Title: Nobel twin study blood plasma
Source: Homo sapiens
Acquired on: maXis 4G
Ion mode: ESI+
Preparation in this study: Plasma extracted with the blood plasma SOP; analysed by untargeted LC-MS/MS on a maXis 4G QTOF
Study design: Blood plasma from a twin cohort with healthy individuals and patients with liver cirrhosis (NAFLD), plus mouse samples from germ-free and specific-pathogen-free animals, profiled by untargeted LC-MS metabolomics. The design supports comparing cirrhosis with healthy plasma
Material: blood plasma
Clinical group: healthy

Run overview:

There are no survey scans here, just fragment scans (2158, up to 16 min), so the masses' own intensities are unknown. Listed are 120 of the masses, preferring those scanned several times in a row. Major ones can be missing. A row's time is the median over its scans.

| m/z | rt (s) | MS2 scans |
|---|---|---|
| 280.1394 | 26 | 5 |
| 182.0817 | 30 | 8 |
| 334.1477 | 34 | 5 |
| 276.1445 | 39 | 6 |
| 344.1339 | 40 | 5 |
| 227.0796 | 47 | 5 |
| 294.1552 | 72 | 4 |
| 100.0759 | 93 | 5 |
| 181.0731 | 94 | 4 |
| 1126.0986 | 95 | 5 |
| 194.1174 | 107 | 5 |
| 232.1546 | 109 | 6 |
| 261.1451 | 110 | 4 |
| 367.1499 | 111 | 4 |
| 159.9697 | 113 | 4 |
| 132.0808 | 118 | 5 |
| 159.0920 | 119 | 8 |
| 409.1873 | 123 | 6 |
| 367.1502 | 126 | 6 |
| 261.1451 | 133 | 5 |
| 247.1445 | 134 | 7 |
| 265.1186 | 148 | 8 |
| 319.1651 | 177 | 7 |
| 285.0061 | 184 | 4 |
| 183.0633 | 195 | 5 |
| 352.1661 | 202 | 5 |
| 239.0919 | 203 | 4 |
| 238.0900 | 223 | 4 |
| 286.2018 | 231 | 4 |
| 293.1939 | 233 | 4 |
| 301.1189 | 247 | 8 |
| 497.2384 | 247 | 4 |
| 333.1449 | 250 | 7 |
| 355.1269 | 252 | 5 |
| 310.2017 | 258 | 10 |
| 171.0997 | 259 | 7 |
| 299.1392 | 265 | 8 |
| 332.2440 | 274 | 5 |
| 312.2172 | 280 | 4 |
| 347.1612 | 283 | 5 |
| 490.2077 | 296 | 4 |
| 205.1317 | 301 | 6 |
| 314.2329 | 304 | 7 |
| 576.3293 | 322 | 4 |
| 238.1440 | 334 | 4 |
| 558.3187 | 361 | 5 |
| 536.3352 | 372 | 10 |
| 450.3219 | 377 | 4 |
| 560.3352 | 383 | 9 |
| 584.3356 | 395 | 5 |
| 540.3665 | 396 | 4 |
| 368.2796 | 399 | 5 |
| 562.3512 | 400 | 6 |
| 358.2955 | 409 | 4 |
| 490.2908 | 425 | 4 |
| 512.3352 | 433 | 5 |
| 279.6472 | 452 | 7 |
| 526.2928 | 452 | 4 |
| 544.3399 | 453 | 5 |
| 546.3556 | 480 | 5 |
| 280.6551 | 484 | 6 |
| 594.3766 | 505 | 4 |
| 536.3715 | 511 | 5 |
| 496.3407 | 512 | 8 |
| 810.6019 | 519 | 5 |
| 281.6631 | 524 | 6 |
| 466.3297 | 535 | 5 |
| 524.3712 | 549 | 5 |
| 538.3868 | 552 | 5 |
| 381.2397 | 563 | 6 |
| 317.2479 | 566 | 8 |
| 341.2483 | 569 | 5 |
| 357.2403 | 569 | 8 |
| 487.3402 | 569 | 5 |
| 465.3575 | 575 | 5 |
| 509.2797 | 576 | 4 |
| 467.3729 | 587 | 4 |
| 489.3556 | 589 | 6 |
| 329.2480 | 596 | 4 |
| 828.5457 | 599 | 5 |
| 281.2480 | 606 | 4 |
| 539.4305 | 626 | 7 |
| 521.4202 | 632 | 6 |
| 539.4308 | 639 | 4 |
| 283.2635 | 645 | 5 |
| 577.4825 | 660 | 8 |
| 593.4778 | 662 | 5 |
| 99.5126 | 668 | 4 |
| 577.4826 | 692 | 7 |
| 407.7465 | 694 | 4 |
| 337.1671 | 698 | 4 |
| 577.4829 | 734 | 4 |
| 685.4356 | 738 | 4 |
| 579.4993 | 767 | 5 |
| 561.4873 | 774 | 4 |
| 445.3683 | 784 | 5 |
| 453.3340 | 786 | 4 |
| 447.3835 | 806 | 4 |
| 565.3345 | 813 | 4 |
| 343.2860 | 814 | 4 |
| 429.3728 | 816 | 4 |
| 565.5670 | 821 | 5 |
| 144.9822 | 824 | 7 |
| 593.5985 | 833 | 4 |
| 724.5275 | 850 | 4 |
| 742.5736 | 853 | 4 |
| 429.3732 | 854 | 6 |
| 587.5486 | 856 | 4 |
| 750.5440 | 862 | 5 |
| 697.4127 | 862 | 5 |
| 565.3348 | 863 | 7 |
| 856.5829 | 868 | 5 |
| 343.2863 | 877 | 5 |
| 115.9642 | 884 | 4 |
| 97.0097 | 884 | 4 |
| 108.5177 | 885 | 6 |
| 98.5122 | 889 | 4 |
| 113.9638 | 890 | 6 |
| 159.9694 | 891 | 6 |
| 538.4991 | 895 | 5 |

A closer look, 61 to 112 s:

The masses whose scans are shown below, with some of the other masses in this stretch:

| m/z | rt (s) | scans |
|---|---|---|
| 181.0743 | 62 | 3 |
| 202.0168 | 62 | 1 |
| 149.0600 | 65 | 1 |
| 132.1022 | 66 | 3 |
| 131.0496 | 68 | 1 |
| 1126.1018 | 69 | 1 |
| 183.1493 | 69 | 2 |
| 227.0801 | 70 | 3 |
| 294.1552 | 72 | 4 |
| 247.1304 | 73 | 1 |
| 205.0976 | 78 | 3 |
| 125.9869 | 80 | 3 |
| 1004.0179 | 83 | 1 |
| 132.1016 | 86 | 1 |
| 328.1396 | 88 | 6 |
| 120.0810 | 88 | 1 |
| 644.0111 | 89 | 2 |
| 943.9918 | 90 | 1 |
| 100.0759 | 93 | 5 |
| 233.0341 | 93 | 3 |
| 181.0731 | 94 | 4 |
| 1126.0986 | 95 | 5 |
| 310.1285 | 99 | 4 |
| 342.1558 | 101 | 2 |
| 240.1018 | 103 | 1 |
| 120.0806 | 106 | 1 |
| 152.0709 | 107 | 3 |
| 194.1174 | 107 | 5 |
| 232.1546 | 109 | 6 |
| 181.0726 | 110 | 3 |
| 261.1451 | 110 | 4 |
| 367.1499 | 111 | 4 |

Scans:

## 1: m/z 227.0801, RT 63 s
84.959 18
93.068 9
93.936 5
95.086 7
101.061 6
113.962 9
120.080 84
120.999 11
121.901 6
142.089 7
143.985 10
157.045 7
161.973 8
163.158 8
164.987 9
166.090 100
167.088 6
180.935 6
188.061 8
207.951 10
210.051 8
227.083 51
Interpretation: By mass alone: 120.080 C8H10N+, 95.086 C7H11+. Possible markers: 120.080 (phenylalanine immonium). No confident formula. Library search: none.

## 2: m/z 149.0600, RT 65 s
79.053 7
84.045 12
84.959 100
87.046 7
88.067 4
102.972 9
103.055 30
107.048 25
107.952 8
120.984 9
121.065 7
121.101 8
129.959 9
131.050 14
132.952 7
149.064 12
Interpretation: Composition C9H9O2+; not identified further. A better scan would help confirm this.

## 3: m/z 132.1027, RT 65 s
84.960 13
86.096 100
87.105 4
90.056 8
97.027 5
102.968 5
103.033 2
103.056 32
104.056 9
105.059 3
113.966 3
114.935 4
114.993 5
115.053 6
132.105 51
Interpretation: Neutral losses: CH2O2 to 86.096. By mass alone: 86.096 C5H12N+. Possible markers: 86.096 (leucine or isoleucine immonium). No confident formula. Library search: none.

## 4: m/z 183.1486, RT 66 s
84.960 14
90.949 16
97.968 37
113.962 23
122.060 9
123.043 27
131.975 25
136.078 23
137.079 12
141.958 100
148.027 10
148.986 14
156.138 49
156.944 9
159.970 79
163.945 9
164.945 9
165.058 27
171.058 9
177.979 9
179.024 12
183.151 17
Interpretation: Reads as inorganic or metal-containing ion. A better scan would help confirm this.

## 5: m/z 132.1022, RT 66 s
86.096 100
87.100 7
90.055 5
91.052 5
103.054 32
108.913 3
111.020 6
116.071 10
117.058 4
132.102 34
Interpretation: Tentatively Leucine, CC(C)CC(N)C(=O)O or a related isomer (C6H13NO2, [M+H]+). Likely class: Carboxylic acids and derivatives. A better scan would help confirm this.
Peak formulas, by exact mass:
132.102 = C6H14NO2+ (precursor)
116.071 = C5H10NO2+ (CH4 lost)
90.055 = C3H8NO2+ (C3H6 lost)
86.096 = C5H12N+ (CH2O2 lost)

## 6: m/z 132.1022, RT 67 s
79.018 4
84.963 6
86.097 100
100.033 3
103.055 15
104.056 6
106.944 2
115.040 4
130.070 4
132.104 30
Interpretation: Tentatively Leucine, CC(C)CC(N)C(=O)O or a related isomer (C6H13NO2, [M+H]+). Likely class: Carboxylic acids and derivatives.
Peak formulas, by exact mass:
132.104 = C6H14NO2+ (precursor)
86.097 = C5H12N+ (CH2O2 lost)

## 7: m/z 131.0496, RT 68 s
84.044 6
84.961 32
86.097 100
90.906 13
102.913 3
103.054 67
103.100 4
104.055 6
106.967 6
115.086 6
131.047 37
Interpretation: Neutral losses: CO to 103.054. By mass alone: 103.054 C8H7+. No confident formula. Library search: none.

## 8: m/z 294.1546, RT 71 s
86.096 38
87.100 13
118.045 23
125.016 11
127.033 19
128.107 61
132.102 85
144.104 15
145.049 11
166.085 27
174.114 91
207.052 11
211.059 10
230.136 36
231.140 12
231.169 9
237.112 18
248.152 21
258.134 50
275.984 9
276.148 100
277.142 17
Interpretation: Composition C12H24NO7+; not identified further. A better scan would help confirm this.

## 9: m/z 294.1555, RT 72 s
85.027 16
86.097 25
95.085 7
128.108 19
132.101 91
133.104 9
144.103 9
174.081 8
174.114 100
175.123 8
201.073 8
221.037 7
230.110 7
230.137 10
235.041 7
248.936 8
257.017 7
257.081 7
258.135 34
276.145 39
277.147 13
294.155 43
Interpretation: Composition C12H24NO7+; not identified further. A better scan would help confirm this.
Peak formulas, by exact mass:
294.155 = C12H24NO7+ (precursor)
276.145 = C12H22NO6+ (H2O lost)
258.135 = C12H20NO5+ (2 H2O lost)
132.101 = C6H14NO2+
128.108 = C7H14NO+
86.097 = C5H12N+

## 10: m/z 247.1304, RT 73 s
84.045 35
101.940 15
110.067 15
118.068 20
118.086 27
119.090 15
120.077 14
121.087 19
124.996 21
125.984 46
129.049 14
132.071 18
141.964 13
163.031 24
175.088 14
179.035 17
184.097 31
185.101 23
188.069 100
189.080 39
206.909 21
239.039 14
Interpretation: By mass alone: 84.045 C4H6NO+. Possible markers: 84.045 (glutamate or glutamine fragment). No confident formula. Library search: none.

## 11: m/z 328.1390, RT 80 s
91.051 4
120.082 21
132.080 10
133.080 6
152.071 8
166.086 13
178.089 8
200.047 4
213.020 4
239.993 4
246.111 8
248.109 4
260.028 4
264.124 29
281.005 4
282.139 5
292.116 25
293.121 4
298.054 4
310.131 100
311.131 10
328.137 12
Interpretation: Composition C15H22NO7+; not identified further. A better scan would help confirm this.

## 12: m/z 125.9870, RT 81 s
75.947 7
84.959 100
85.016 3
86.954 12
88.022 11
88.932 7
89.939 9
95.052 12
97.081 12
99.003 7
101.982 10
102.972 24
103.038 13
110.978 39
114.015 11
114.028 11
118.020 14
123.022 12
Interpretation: Reads as inorganic or metal-containing ion. A better scan would help confirm this.

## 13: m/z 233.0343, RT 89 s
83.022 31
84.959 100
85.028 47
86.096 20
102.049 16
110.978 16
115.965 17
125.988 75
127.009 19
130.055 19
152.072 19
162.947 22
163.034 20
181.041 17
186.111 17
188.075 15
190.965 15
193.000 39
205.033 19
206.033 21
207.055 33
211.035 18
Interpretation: No confident formula. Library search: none.

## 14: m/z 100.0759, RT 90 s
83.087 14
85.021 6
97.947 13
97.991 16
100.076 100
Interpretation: Best ion formula, uncertain: C5H10NO+.

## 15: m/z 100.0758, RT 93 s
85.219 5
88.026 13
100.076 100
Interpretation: Best ion formula, uncertain: C5H10NO+. A better scan would help confirm this.

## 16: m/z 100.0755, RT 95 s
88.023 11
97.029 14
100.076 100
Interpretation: Best ion formula, uncertain: C5H10NO+.

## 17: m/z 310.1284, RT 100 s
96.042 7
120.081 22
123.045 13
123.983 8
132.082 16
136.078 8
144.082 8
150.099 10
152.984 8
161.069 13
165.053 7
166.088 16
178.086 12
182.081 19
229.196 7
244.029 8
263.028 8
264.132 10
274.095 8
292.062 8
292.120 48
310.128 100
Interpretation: Best ion formula, uncertain: C15H20NO6+. A better scan would help confirm this.

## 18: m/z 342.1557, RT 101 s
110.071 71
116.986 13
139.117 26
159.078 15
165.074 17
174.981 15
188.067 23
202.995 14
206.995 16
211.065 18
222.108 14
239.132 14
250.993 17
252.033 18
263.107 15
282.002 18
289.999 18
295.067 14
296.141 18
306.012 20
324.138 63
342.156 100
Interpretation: Composition C17H20N5O3+; not identified further. A better scan would help confirm this. Much of the strong signal is not assigned to this ion.

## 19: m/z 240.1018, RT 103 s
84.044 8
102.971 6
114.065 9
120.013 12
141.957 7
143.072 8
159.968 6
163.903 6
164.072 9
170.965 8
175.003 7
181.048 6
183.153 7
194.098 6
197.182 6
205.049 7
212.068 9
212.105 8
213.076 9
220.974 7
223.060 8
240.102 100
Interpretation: Best ion formula, uncertain: C15H14NO2+. This spectrum alone may not be enough to confirm it.

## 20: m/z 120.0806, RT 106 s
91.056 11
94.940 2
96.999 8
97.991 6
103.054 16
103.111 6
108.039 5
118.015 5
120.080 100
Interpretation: Best ion formula, uncertain: C8H10N+. A better scan would help confirm this.

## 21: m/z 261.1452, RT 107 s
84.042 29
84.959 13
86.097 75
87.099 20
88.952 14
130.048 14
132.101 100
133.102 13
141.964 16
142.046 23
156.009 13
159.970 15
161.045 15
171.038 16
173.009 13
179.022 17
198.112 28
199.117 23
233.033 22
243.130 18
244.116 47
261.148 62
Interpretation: By mass alone: 161.045 C6H9O5+, 86.097 C5H12N+. Possible markers: 86.097 (leucine or isoleucine immonium). No confident formula. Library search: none.

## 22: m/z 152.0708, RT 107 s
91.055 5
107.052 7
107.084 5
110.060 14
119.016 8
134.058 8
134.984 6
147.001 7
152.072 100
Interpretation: Ion C8H10NO2+, likely [M+H]+ of C8H9NO2; structure open.

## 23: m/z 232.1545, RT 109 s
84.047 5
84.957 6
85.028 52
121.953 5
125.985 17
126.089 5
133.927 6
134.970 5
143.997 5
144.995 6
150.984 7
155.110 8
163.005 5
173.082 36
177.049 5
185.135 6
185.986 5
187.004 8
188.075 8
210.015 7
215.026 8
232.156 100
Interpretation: Composition C11H22NO4+; not identified further.

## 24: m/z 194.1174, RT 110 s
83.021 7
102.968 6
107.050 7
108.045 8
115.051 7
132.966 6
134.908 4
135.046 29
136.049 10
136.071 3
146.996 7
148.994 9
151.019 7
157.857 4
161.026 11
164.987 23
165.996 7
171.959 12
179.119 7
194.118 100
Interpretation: Best ion formula, uncertain: C11H16NO2+. A better scan would help confirm this.

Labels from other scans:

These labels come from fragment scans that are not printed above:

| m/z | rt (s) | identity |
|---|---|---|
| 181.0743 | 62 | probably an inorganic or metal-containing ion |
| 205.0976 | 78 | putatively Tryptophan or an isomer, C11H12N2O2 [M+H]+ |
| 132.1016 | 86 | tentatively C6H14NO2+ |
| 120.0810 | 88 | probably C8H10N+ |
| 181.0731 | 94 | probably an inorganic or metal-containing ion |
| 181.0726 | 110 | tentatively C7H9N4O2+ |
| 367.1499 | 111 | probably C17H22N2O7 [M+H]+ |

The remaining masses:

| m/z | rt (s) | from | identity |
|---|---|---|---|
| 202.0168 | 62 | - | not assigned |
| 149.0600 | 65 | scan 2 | probably C9H9O2+ |
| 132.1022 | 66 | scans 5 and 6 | tentatively Leucine or an isomer, C6H13NO2 [M+H]+ |
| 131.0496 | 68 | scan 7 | not assigned |
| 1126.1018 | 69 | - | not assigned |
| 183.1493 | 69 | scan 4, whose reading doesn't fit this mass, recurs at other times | not assigned (perhaps background, or a peak's tail) |
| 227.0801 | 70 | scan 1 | not assigned |
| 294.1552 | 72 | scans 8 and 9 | probably C12H24NO7+ |
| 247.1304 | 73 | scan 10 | not assigned |
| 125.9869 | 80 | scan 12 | probably an inorganic or metal-containing ion |
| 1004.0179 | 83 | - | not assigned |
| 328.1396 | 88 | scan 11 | probably C15H22NO7+ |
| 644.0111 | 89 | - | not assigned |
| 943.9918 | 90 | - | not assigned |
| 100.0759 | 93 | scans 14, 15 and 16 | tentatively C5H10NO+ |
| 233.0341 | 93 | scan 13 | not assigned |
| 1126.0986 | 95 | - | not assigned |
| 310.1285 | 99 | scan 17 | tentatively C15H20NO6+ |
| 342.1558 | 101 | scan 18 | probably C17H20N5O3+ (the spectrum may be mixed) |
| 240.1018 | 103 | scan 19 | tentatively C15H14NO2+ |
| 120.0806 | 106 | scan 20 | tentatively C8H10N+ |
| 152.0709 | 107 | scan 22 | probably C8H9NO2 [M+H]+ |
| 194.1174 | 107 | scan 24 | tentatively C11H16NO2+ |
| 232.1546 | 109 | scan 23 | probably C11H22NO4+ |
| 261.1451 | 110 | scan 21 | not assigned |